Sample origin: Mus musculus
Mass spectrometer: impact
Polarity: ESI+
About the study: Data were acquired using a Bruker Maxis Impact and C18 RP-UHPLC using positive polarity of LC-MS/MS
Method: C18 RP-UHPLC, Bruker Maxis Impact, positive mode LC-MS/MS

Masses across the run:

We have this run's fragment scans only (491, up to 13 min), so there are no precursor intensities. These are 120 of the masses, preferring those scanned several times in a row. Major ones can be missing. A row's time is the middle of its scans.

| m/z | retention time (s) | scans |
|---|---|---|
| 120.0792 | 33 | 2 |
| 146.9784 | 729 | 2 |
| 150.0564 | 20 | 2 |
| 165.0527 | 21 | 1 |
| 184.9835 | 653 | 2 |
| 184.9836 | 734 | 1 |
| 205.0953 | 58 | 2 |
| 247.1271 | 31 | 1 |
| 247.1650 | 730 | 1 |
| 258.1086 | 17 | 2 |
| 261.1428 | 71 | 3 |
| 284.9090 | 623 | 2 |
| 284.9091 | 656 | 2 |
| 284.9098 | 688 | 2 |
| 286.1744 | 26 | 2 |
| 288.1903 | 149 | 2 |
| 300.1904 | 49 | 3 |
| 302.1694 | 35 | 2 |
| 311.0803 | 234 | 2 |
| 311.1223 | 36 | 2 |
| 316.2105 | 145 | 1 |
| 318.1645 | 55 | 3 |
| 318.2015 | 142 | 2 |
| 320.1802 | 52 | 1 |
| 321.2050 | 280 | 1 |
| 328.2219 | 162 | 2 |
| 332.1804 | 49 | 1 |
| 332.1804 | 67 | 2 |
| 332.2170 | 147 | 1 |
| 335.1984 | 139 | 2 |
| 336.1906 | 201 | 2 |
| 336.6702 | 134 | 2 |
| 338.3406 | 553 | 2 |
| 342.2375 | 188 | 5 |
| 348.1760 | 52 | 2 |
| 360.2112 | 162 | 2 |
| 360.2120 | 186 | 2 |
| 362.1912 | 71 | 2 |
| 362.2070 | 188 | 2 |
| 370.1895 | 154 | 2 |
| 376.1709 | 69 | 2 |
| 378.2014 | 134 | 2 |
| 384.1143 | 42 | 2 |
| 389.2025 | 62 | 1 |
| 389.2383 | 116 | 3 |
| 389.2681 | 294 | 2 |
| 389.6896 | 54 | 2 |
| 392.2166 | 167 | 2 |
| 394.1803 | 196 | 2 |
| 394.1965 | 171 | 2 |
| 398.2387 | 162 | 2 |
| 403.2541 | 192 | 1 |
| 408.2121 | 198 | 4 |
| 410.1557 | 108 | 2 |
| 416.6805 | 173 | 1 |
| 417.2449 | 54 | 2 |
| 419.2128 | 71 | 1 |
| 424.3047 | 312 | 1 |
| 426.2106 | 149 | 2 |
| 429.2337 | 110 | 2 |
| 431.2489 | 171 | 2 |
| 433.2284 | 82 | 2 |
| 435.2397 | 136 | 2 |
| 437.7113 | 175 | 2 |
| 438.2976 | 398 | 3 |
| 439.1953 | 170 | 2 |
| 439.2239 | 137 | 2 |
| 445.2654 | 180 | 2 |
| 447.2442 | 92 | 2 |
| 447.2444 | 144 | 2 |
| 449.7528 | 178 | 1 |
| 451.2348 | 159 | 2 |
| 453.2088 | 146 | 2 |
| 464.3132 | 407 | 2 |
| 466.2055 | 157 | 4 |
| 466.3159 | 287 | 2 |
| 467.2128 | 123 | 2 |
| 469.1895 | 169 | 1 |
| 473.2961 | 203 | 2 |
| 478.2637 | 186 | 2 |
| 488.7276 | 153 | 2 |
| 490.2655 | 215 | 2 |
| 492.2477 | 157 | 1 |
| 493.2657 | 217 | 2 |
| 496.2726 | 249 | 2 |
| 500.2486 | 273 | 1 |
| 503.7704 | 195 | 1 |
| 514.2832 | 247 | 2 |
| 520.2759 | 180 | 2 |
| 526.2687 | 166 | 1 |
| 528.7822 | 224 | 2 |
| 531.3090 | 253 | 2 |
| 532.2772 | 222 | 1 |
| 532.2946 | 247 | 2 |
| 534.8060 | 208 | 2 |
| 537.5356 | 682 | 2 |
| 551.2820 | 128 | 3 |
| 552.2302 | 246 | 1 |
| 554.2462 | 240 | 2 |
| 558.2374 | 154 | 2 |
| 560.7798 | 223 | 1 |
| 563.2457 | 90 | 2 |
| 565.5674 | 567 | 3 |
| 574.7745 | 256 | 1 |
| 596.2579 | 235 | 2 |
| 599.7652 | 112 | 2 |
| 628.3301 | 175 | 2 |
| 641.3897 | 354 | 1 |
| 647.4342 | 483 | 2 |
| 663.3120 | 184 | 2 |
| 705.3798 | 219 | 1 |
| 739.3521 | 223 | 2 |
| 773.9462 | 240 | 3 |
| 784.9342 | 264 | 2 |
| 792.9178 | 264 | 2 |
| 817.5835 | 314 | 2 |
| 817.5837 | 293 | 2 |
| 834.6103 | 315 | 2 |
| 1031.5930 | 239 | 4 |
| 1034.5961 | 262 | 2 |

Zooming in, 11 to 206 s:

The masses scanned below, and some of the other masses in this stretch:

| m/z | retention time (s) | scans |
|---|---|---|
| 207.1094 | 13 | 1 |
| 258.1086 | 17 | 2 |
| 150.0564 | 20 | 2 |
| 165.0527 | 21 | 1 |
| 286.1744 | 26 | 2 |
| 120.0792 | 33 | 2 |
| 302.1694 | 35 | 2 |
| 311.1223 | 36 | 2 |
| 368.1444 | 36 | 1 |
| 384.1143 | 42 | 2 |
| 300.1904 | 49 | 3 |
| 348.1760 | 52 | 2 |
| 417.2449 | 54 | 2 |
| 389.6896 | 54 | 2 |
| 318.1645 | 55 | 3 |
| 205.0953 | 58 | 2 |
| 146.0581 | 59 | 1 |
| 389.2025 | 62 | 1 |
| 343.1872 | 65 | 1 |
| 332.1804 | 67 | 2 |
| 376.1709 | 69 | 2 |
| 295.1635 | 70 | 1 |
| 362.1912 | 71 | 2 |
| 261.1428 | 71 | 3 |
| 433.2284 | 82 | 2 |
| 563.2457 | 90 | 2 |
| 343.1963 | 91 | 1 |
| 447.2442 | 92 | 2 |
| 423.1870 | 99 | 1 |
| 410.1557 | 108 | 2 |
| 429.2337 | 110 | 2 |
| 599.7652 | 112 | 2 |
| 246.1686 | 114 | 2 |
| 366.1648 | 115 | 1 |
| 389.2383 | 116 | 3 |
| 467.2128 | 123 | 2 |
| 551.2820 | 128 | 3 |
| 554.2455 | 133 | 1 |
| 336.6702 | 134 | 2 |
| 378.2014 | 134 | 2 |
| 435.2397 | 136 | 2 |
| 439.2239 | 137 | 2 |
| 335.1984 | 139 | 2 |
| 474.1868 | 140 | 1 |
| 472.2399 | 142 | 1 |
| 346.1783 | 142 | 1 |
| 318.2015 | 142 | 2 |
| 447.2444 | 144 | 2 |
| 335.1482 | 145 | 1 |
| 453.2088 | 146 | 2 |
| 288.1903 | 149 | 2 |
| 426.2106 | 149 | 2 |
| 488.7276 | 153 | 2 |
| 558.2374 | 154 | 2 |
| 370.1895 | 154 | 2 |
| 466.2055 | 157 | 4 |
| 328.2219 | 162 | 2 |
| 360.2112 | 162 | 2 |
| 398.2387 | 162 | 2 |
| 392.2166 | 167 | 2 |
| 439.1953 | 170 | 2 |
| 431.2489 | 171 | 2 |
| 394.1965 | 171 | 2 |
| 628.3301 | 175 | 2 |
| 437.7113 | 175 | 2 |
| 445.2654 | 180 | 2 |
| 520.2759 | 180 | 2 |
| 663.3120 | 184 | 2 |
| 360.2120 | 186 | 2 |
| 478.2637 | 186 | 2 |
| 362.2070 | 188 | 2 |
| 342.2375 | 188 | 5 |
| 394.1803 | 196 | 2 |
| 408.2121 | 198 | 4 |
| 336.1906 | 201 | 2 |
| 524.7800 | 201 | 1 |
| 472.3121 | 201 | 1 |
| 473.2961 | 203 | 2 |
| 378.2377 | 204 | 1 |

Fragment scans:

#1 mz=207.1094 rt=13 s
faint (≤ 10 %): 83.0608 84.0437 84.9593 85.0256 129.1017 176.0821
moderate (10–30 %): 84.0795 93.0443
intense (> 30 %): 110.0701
Low-mass fragments fit 129.1017 C6H13N2O+, 84.0795 C5H10N+, 84.0437 C4H6NO+, 83.0608 C4H7N2+. Often a marker: 84.0795 (lysine or pipecolate immonium); isomers are possible. Tentative formulas, best first: C6H15N4O4+, score 0.09. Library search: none.

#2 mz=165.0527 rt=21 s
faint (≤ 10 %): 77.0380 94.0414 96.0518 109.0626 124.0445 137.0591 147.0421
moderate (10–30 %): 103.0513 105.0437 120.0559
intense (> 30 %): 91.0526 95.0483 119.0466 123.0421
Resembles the [M+H-H2O]+ spectrum of Tropic acid (O=C(O)C(CO)c1ccccc1, m/z 149.0597); the precursor differs by +O. That gives C9H9O3+. The formula is firmer than the structure.
Assigned peaks:
147.0421: C9H7O2+
137.0591: C8H9O2+
123.0421: C7H7O2+
119.0466: C8H7O+
109.0626: C7H9O+
95.0483: C6H7O+
91.0526: C7H7+
77.0380: C6H5+

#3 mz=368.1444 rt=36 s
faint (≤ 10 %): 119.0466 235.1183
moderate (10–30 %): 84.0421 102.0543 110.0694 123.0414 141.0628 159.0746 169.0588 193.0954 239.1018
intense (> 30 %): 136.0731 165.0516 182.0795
Likely formula C16H21N3O7 ([M+H]+, ion C16H22N3O7+). Confidence 0.95.
Possible structures for C16H21N3O7 [M+H]+ (probability):
Glu-Gly-Tyr, NC(CCC(=O)O)C(=O)NCC(=O)NC(Cc1ccc(O)cc1)C(=O)O (0.25)
something else (0.75)
Assigned peaks:
239.1018: C11H15N2O4+
193.0954: C10H13N2O2+
182.0795: C9H12NO3+
169.0588: C7H9N2O3+
159.0746: C6H11N2O3+
136.0731: C8H10NO+
110.0694: C5H8N3+
102.0543: C4H8NO2+
84.0421: C4H6NO+

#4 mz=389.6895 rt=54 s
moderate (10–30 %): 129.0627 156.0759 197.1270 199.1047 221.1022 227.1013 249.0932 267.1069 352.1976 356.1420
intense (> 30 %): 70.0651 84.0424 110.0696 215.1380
Low-mass fragments fit 70.0651 C4H8N+. Often a marker: 70.0651 (proline immonium); isomers are possible. No formula scored well. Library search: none.

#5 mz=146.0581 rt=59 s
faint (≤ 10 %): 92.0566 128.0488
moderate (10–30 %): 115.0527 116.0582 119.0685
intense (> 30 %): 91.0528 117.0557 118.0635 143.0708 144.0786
The ion is C9H8NO+. Confidence 1.00.
Assigned peaks:
128.0488: C9H6N+
118.0635: C8H8N+
91.0528: C7H7+

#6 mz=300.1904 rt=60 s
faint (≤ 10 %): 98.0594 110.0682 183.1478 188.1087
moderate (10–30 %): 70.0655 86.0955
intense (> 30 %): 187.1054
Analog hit: diprotin A | CCC(C)C(N)C(=O)N1CCCC1C(=O)NC(C(=O)O)C(C)CC | [M+H]+ | delta -42.0470 | -C3H6. Formula C14H25N3O4, [M+H]+. The link is tentative.
Assigned peaks:
187.1054: C8H15N2O3+
183.1478: C10H19N2O+
98.0594: C5H8NO+
86.0955: C5H12N+
70.0655: C4H8N+

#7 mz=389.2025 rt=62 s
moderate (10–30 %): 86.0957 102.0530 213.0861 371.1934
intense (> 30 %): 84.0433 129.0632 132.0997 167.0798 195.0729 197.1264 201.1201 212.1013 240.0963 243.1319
[M+H]+ of C16H28N4O7; a weak lead is Glu-Gln-Leu, CC(C)CC(NC(=O)C(CCC(N)=O)NC(=O)C(N)CCC(=O)O)C(=O)O or something close to it. Confidence 0.51.
Possible structures for C16H28N4O7 [M+H]+ (probability):
Glu-Gln-Leu, CC(C)CC(NC(=O)C(CCC(N)=O)NC(=O)C(N)CCC(=O)O)C(=O)O (0.24)
Glu-Gln-Ile, CCC(C)C(NC(=O)C(CCC(N)=O)NC(=O)C(N)CCC(=O)O)C(=O)O (0.06)
Gln-Glu-Leu, CC(C)CC(NC(=O)C(CCC(=O)O)NC(=O)C(N)CCC(N)=O)C(=O)O (0.03)
something else (0.67)
Assigned peaks:
243.1319: C11H19N2O4+
240.0963: C10H14N3O4+
213.0861: C9H13N2O4+
212.1013: C9H14N3O3+
201.1201: C9H17N2O3+
197.1264: C10H17N2O2+
195.0729: C9H11N2O3+
167.0798: C8H11N2O2+
132.0997: C6H14NO2+
129.0632: C5H9N2O2+
102.0530: C4H8NO2+
86.0957: C5H12N+
84.0433: C4H6NO+

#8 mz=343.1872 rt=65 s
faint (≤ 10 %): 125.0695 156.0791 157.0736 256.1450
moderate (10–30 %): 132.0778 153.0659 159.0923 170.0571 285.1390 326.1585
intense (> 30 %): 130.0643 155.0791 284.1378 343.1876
Precursor loses NH3 to 326.1585. Low-mass fragments fit 156.0791 C11H10N+, 130.0643 C9H8N+. Often a marker: 130.0643 (indole methylene); isomers are possible. No formula scored well. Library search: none.

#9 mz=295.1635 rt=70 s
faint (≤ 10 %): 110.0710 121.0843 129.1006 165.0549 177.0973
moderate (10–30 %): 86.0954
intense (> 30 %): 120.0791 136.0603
Likely H-Leu-Tyr-OH, CC(C)CC(N)C(=O)NC(Cc1ccc(O)cc1)C(=O)O or a close isomer (C15H22N2O4, [M+H]+). Confidence 0.76. Class: Carboxylic acids and derivatives. This scan alone may not settle the call.
Possible structures for C15H22N2O4 [M+H]+ (probability):
H-Leu-Tyr-OH, CC(C)CC(N)C(=O)NC(Cc1ccc(O)cc1)C(=O)O (0.46)
Ile-Tyr, CCC(C)C(N)C(=O)NC(Cc1ccc(O)cc1)C(=O)O (0.07)
something else (0.47)
Assigned peaks:
136.0603: C4H10NO4+
129.1006: C6H13N2O+
86.0954: C5H12N+

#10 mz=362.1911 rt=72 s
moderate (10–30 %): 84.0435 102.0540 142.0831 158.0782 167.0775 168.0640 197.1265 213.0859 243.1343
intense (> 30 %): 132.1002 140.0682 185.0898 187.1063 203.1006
[M+H]+ of C15H27N3O7; a weak lead is Glu-Thr-Ile, CCC(C)C(NC(=O)C(NC(=O)C(N)CCC(=O)O)C(C)O)C(=O)O or something close to it. Confidence 0.50.
Assigned peaks:
213.0859: C9H13N2O4+
203.1006: C8H15N2O4+
197.1265: C10H17N2O2+
187.1063: C8H15N2O3+
185.0898: C8H13N2O3+
168.0640: C8H10NO3+
158.0782: C7H12NO3+
140.0682: C7H10NO2+
132.1002: C6H14NO2+
102.0540: C4H8NO2+
84.0435: C4H6NO+

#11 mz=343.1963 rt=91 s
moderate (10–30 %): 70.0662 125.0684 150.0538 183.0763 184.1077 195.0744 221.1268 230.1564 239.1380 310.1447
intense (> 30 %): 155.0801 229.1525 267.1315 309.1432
Likely formula C15H26N4O5 ([M+H]+, ion C15H27N4O5+). Confidence 0.96.
Assigned peaks:
267.1315: C13H19N2O4+
239.1380: C12H19N2O3+
229.1525: C11H21N2O3+
221.1268: C12H17N2O2+
195.0744: C9H11N2O3+
155.0801: C7H11N2O2+
150.0538: C8H8NO2+
125.0684: C6H9N2O+

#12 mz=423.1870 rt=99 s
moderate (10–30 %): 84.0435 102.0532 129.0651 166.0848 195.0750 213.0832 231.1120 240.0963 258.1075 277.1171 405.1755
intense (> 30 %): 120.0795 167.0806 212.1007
Likely formula C19H26N4O7 ([M+H]+, ion C19H27N4O7+). Confidence 0.98.
Possible structures for C19H26N4O7 [M+H]+ (probability):
Glu-Gln-Phe, NC(=O)CCC(NC(=O)C(N)CCC(=O)O)C(=O)NC(Cc1ccccc1)C(=O)O (0.15)
Gln-Glu-Phe, NC(=O)CCC(N)C(=O)NC(CCC(=O)O)C(=O)NC(Cc1ccccc1)C(=O)O (0.09)
something else (0.76)
Assigned peaks:
405.1755: C19H25N4O6+
277.1171: C14H17N2O4+
240.0963: C10H14N3O4+
231.1120: C13H15N2O2+
213.0832: C9H13N2O4+
212.1007: C9H14N3O3+
195.0750: C9H11N2O3+
167.0806: C8H11N2O2+
166.0848: C9H12NO2+
129.0651: C5H9N2O2+
102.0532: C4H8NO2+
84.0435: C4H6NO+

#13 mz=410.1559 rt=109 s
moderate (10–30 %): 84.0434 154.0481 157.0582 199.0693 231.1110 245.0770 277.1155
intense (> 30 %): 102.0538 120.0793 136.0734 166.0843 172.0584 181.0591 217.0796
[M+H]+ of C18H23N3O8; a weak lead is Asp-Glu-Phe, NC(CC(=O)O)C(=O)NC(CCC(=O)O)C(=O)NC(Cc1ccccc1)C(=O)O or something close to it. Confidence 0.68. Class: Polypeptides.
Assigned peaks:
277.1155: C14H17N2O4+
231.1110: C13H15N2O2+
217.0796: C8H13N2O5+
199.0693: C8H11N2O4+
181.0591: C8H9N2O3+
172.0584: C7H10NO4+
166.0843: C9H12NO2+
157.0582: C6H9N2O3+
154.0481: C7H8NO3+
136.0734: C8H10NO+
102.0538: C4H8NO2+
84.0434: C4H6NO+

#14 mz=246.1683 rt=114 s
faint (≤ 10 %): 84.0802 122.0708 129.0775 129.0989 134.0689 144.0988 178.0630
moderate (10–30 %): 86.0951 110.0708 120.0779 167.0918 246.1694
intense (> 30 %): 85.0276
Tentative composition C12H24NO4+. Confidence 0.87.
Assigned peaks:
246.1694: C12H24NO4+ (precursor)
86.0951: C5H12N+
85.0276: C4H5O2+
84.0802: C5H10N+

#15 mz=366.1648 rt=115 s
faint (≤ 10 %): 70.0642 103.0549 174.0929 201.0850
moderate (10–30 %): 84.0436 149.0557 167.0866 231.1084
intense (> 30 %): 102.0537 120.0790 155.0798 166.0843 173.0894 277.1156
[M+H]+ of C17H23N3O6; a weak lead is Glu-Ala-Phe, CC(NC(=O)C(N)CCC(=O)O)C(=O)NC(Cc1ccccc1)C(=O)O or something close to it. Confidence 0.53.
Possible structures for C17H23N3O6 [M+H]+ (probability):
Glu-Ala-Phe, CC(NC(=O)C(N)CCC(=O)O)C(=O)NC(Cc1ccccc1)C(=O)O (0.19)
Ala-Glu-Phe, CC(N)C(=O)NC(CCC(=O)O)C(=O)NC(Cc1ccccc1)C(=O)O (0.09)
something else (0.72)
Assigned peaks:
277.1156: C14H17N2O4+
201.0850: C8H13N2O4+
173.0894: C7H13N2O3+
166.0843: C9H12NO2+
155.0798: C7H11N2O2+
102.0537: C4H8NO2+
84.0436: C4H6NO+
70.0642: C4H8N+

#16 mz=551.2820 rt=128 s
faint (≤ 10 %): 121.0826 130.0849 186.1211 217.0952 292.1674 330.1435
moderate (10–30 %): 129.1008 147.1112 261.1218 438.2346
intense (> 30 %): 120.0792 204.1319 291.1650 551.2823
No formula scored well. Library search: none.

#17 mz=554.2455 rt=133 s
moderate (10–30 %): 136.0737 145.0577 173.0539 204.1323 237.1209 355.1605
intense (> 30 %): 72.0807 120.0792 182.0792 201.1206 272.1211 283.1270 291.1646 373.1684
Likely formula C24H35N5O10 ([M+H]+, ion C24H36N5O10+). Confidence 0.95.
Assigned peaks:
373.1684: C15H25N4O7+
291.1646: C11H23N4O5+
283.1270: C13H19N2O5+
272.1211: C11H18N3O5+
237.1209: C12H17N2O3+
204.1323: C8H18N3O3+
201.1206: C9H17N2O3+
182.0792: C9H12NO3+
173.0539: C6H9N2O4+
136.0737: C8H10NO+
72.0807: C4H10N+

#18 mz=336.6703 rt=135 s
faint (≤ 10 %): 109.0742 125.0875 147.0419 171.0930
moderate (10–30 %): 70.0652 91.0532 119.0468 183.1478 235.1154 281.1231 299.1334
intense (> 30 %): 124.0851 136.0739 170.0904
Low-mass fragments fit 91.0532 C7H7+, 70.0652 C4H8N+. Often a marker: 91.0532 (benzyl or tropylium); isomers are possible. No formula scored well. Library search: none.

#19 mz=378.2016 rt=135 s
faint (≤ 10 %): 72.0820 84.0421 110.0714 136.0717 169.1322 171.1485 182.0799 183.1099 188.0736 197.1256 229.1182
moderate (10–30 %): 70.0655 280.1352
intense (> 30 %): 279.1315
[M+H]+ of C19H27N3O5; a weak lead is Val-Pro-Tyr, CC(C)C(N)C(=O)N1CCCC1C(=O)NC(Cc1ccc(O)cc1)C(=O)O or something close to it. Confidence 0.68. Class: Carboxylic acids and derivatives.
Assigned peaks:
279.1315: C14H19N2O4+
171.1485: C9H19N2O+
169.1322: C9H17N2O+
70.0655: C4H8N+

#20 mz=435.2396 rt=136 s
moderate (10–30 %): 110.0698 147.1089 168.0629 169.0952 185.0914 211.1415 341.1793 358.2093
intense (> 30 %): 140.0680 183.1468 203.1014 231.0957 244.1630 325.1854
Probably not a sample metabolite as such: magnesium adduct ion, MgC15H38N3O8Na+. Confidence 0.59.

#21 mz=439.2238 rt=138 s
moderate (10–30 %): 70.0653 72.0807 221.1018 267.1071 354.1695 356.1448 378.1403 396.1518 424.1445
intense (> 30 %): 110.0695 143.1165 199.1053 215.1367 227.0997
Low-mass fragments fit 72.0807 C4H10N+, 70.0653 C4H8N+. Often a marker: 70.0653 (proline immonium); isomers are possible. No formula scored well. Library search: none.

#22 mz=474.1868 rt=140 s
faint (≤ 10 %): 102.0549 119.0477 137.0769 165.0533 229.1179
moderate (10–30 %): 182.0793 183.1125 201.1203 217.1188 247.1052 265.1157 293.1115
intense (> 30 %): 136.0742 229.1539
[M+H]+ of C23H27N3O8; a weak lead is Tyr-Glu-Tyr, NC(Cc1ccc(O)cc1)C(=O)NC(CCC(=O)O)C(=O)NC(Cc1ccc(O)cc1)C(=O)O or something close to it. Confidence 0.67.
Assigned peaks:
293.1115: C14H17N2O5+
265.1157: C13H17N2O4+
247.1052: C13H15N2O3+
229.1539: C11H21N2O3+
201.1203: C9H17N2O3+
183.1125: C9H15N2O2+
182.0793: C9H12NO3+
165.0533: C9H9O3+
136.0742: C8H10NO+
119.0477: C8H7O+
102.0549: C4H8NO2+

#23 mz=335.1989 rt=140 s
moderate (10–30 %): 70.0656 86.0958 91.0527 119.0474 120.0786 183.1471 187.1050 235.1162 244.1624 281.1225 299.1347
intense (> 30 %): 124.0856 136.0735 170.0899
Low-mass fragments fit 86.0958 C5H12N+, 70.0656 C4H8N+. Often a marker: 86.0958 (leucine or isoleucine immonium), 70.0656 (proline immonium); isomers are possible. No formula scored well. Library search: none.

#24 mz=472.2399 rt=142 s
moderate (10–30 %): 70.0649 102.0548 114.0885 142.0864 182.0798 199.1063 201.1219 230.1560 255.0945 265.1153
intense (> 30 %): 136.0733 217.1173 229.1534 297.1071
Likely formula C20H33N5O8 ([M+H]+, ion C20H34N5O8+). Confidence 0.78.
Possible structures for C20H33N5O8 [M+H]+ (probability):
CC(=O)NC(C(=O)NC(CC(N)=O)C(=O)N1CCCC1C(=O)NC(C(=O)O)C(C)O)C(C)C (in silico) (0.17)
something else (0.83)
Assigned peaks:
265.1153: C13H17N2O4+
255.0945: C11H15N2O5+
229.1534: C11H21N2O3+
217.1173: C9H17N2O4+
201.1219: C9H17N2O3+
199.1063: C9H15N2O3+
182.0798: C9H12NO3+
136.0733: C8H10NO+
102.0548: C4H8NO2+
70.0649: C4H8N+

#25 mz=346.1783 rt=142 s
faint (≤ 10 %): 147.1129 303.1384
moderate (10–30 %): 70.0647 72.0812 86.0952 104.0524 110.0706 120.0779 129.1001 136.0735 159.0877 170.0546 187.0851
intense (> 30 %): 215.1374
Low-mass fragments fit 86.0952 C5H12N+, 72.0812 C4H10N+, 70.0647 C4H8N+. Often a marker: 86.0952 (leucine or isoleucine immonium), 70.0647 (proline immonium); isomers are possible. Tentative formulas, best first: C15H28N3O4S+, score 0.13. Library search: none.

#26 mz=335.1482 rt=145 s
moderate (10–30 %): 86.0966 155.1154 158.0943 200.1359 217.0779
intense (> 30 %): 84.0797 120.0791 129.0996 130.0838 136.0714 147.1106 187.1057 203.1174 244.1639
Low-mass fragments fit 147.1106 C6H15N2O2+, 86.0966 C5H12N+, 84.0797 C5H10N+. Often a marker: 86.0966 (leucine or isoleucine immonium), 84.0797 (lysine or pipecolate immonium); isomers are possible. No formula scored well. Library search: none.

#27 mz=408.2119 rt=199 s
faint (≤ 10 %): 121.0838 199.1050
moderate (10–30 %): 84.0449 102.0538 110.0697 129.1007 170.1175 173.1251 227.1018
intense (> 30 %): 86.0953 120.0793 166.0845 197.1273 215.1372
[M+H]+ of C20H29N3O6; a weak lead is Glu-Ile-Phe, CCC(C)C(NC(=O)C(N)CCC(=O)O)C(=O)NC(Cc1ccccc1)C(=O)O or something close to it. Confidence 0.53. Class: Polypeptides.
Assigned peaks:
227.1018: C10H15N2O4+
215.1372: C10H19N2O3+
199.1050: C9H15N2O3+
197.1273: C10H17N2O2+
166.0845: C9H12NO2+
129.1007: C6H13N2O+
110.0697: C5H8N3+
102.0538: C4H8NO2+
86.0953: C5H12N+
84.0449: C4H6NO+

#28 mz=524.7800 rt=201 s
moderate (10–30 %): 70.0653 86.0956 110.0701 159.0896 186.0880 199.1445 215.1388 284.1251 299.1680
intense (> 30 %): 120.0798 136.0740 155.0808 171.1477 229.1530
Low-mass fragments fit 86.0956 C5H12N+, 70.0653 C4H8N+. Often a marker: 86.0956 (leucine or isoleucine immonium), 70.0653 (proline immonium); isomers are possible. No formula scored well. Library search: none.

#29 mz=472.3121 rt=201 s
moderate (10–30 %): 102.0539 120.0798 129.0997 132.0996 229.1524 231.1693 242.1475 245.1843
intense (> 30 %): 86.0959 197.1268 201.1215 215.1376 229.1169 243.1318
Tentative composition C22H42N5O6+. This spectrum alone may not be enough to confirm it. Confidence 0.59.
Assigned peaks:
245.1843: C12H25N2O3+
243.1318: C11H19N2O4+
242.1475: C11H20N3O3+
231.1693: C11H23N2O3+
229.1524: C11H21N2O3+
229.1169: C10H17N2O4+
215.1376: C10H19N2O3+
201.1215: C9H17N2O3+
197.1268: C10H17N2O2+
132.0996: C6H14NO2+
102.0539: C4H8NO2+
86.0959: C5H12N+

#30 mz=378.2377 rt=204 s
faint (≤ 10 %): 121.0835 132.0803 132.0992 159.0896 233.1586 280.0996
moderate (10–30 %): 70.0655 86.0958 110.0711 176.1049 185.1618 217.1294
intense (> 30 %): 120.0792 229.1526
[M+H]+ of C20H31N3O4; a weak lead is Phe-Leu-Val, CC(C)CC(NC(=O)C(N)Cc1ccccc1)C(=O)NC(C(=O)O)C(C)C or something close to it. Confidence 0.52.
Assigned peaks:
229.1526: C11H21N2O3+
185.1618: C10H21N2O+
176.1049: C11H14NO+
159.0896: C10H11N2+
132.0992: C6H14NO2+
132.0803: C9H10N+
110.0711: C5H8N3+
86.0958: C5H12N+
70.0655: C4H8N+

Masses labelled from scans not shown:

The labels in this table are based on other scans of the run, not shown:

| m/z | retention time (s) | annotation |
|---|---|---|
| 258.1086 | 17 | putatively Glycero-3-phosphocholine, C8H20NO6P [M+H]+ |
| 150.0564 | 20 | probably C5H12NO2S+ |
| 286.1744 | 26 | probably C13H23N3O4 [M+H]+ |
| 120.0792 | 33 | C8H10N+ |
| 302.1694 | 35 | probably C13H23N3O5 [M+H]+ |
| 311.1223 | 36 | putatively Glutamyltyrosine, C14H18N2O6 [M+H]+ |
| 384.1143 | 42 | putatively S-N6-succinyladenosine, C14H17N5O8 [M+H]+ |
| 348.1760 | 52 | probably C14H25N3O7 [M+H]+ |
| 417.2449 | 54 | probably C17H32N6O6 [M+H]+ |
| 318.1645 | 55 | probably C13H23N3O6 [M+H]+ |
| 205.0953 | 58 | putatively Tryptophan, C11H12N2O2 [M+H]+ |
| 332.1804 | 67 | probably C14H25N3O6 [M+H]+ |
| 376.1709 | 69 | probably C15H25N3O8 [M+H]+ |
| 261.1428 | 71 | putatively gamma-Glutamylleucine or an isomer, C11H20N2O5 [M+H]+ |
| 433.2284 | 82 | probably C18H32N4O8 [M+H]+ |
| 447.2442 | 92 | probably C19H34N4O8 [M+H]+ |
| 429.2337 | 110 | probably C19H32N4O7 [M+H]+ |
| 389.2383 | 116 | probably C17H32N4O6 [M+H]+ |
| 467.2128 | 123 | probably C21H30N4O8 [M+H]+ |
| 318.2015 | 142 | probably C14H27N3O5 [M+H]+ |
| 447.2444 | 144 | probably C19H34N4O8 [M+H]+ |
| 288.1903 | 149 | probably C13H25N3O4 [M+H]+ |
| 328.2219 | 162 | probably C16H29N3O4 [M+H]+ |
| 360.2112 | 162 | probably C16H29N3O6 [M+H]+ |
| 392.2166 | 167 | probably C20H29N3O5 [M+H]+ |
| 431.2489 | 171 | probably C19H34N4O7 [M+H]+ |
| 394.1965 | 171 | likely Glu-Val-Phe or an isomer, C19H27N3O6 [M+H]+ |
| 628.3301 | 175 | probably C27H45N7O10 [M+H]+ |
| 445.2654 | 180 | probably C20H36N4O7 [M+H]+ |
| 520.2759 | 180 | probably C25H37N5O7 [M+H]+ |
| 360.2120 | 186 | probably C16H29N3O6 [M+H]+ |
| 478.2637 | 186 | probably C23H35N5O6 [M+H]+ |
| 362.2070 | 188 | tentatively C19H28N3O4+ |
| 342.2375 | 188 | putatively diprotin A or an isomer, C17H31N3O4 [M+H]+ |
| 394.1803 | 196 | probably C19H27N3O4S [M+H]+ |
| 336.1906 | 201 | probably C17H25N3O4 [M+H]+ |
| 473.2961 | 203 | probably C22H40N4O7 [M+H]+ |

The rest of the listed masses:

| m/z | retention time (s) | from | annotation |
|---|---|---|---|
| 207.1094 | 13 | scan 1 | unknown |
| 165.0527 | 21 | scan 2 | C9H9O3+ |
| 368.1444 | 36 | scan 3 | probably C16H21N3O7 [M+H]+ |
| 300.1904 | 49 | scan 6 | probably C14H25N3O4 [M+H]+ |
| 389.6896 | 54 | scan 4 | unknown |
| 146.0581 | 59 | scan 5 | C9H8NO+ |
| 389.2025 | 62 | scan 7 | tentatively Glu-Gln-Leu or an isomer, C16H28N4O7 [M+H]+ |
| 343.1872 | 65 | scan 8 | unknown |
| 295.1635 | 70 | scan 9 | likely H-Leu-Tyr-OH or an isomer, C15H22N2O4 [M+H]+ |
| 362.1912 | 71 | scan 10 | tentatively Glu-Thr-Ile or an isomer, C15H27N3O7 [M+H]+ |
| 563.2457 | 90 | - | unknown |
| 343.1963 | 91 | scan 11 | probably C15H26N4O5 [M+H]+ |
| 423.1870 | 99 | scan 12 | probably C19H26N4O7 [M+H]+ |
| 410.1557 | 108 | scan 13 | tentatively Asp-Glu-Phe or an isomer, C18H23N3O8 [M+H]+ |
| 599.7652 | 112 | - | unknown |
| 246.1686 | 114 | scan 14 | tentatively C12H24NO4+ |
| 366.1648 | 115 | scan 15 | tentatively Glu-Ala-Phe or an isomer, C17H23N3O6 [M+H]+ |
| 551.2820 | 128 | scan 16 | unknown |
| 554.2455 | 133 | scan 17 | probably C24H35N5O10 [M+H]+ |
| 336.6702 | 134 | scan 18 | unknown |
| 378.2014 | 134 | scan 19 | tentatively Val-Pro-Tyr or an isomer, C19H27N3O5 [M+H]+ |
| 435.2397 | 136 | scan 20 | probably a magnesium adduct ion |
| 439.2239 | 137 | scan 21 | unknown |
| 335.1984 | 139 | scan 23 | unknown |
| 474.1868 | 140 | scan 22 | tentatively Tyr-Glu-Tyr or an isomer, C23H27N3O8 [M+H]+ |
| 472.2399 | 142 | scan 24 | probably C20H33N5O8 [M+H]+ |
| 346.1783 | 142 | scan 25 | unknown |
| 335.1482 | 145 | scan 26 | unknown |
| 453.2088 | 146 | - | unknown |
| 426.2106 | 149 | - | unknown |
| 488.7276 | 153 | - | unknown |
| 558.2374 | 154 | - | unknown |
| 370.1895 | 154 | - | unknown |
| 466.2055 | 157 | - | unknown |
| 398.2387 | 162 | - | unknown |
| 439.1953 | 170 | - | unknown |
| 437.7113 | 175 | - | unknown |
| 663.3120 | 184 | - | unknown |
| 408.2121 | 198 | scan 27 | tentatively Glu-Ile-Phe or an isomer, C20H29N3O6 [M+H]+ |
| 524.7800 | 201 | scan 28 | unknown |
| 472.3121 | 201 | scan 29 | tentatively C22H42N5O6+ |
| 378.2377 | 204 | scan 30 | tentatively Phe-Leu-Val or an isomer, C20H31N3O4 [M+H]+ |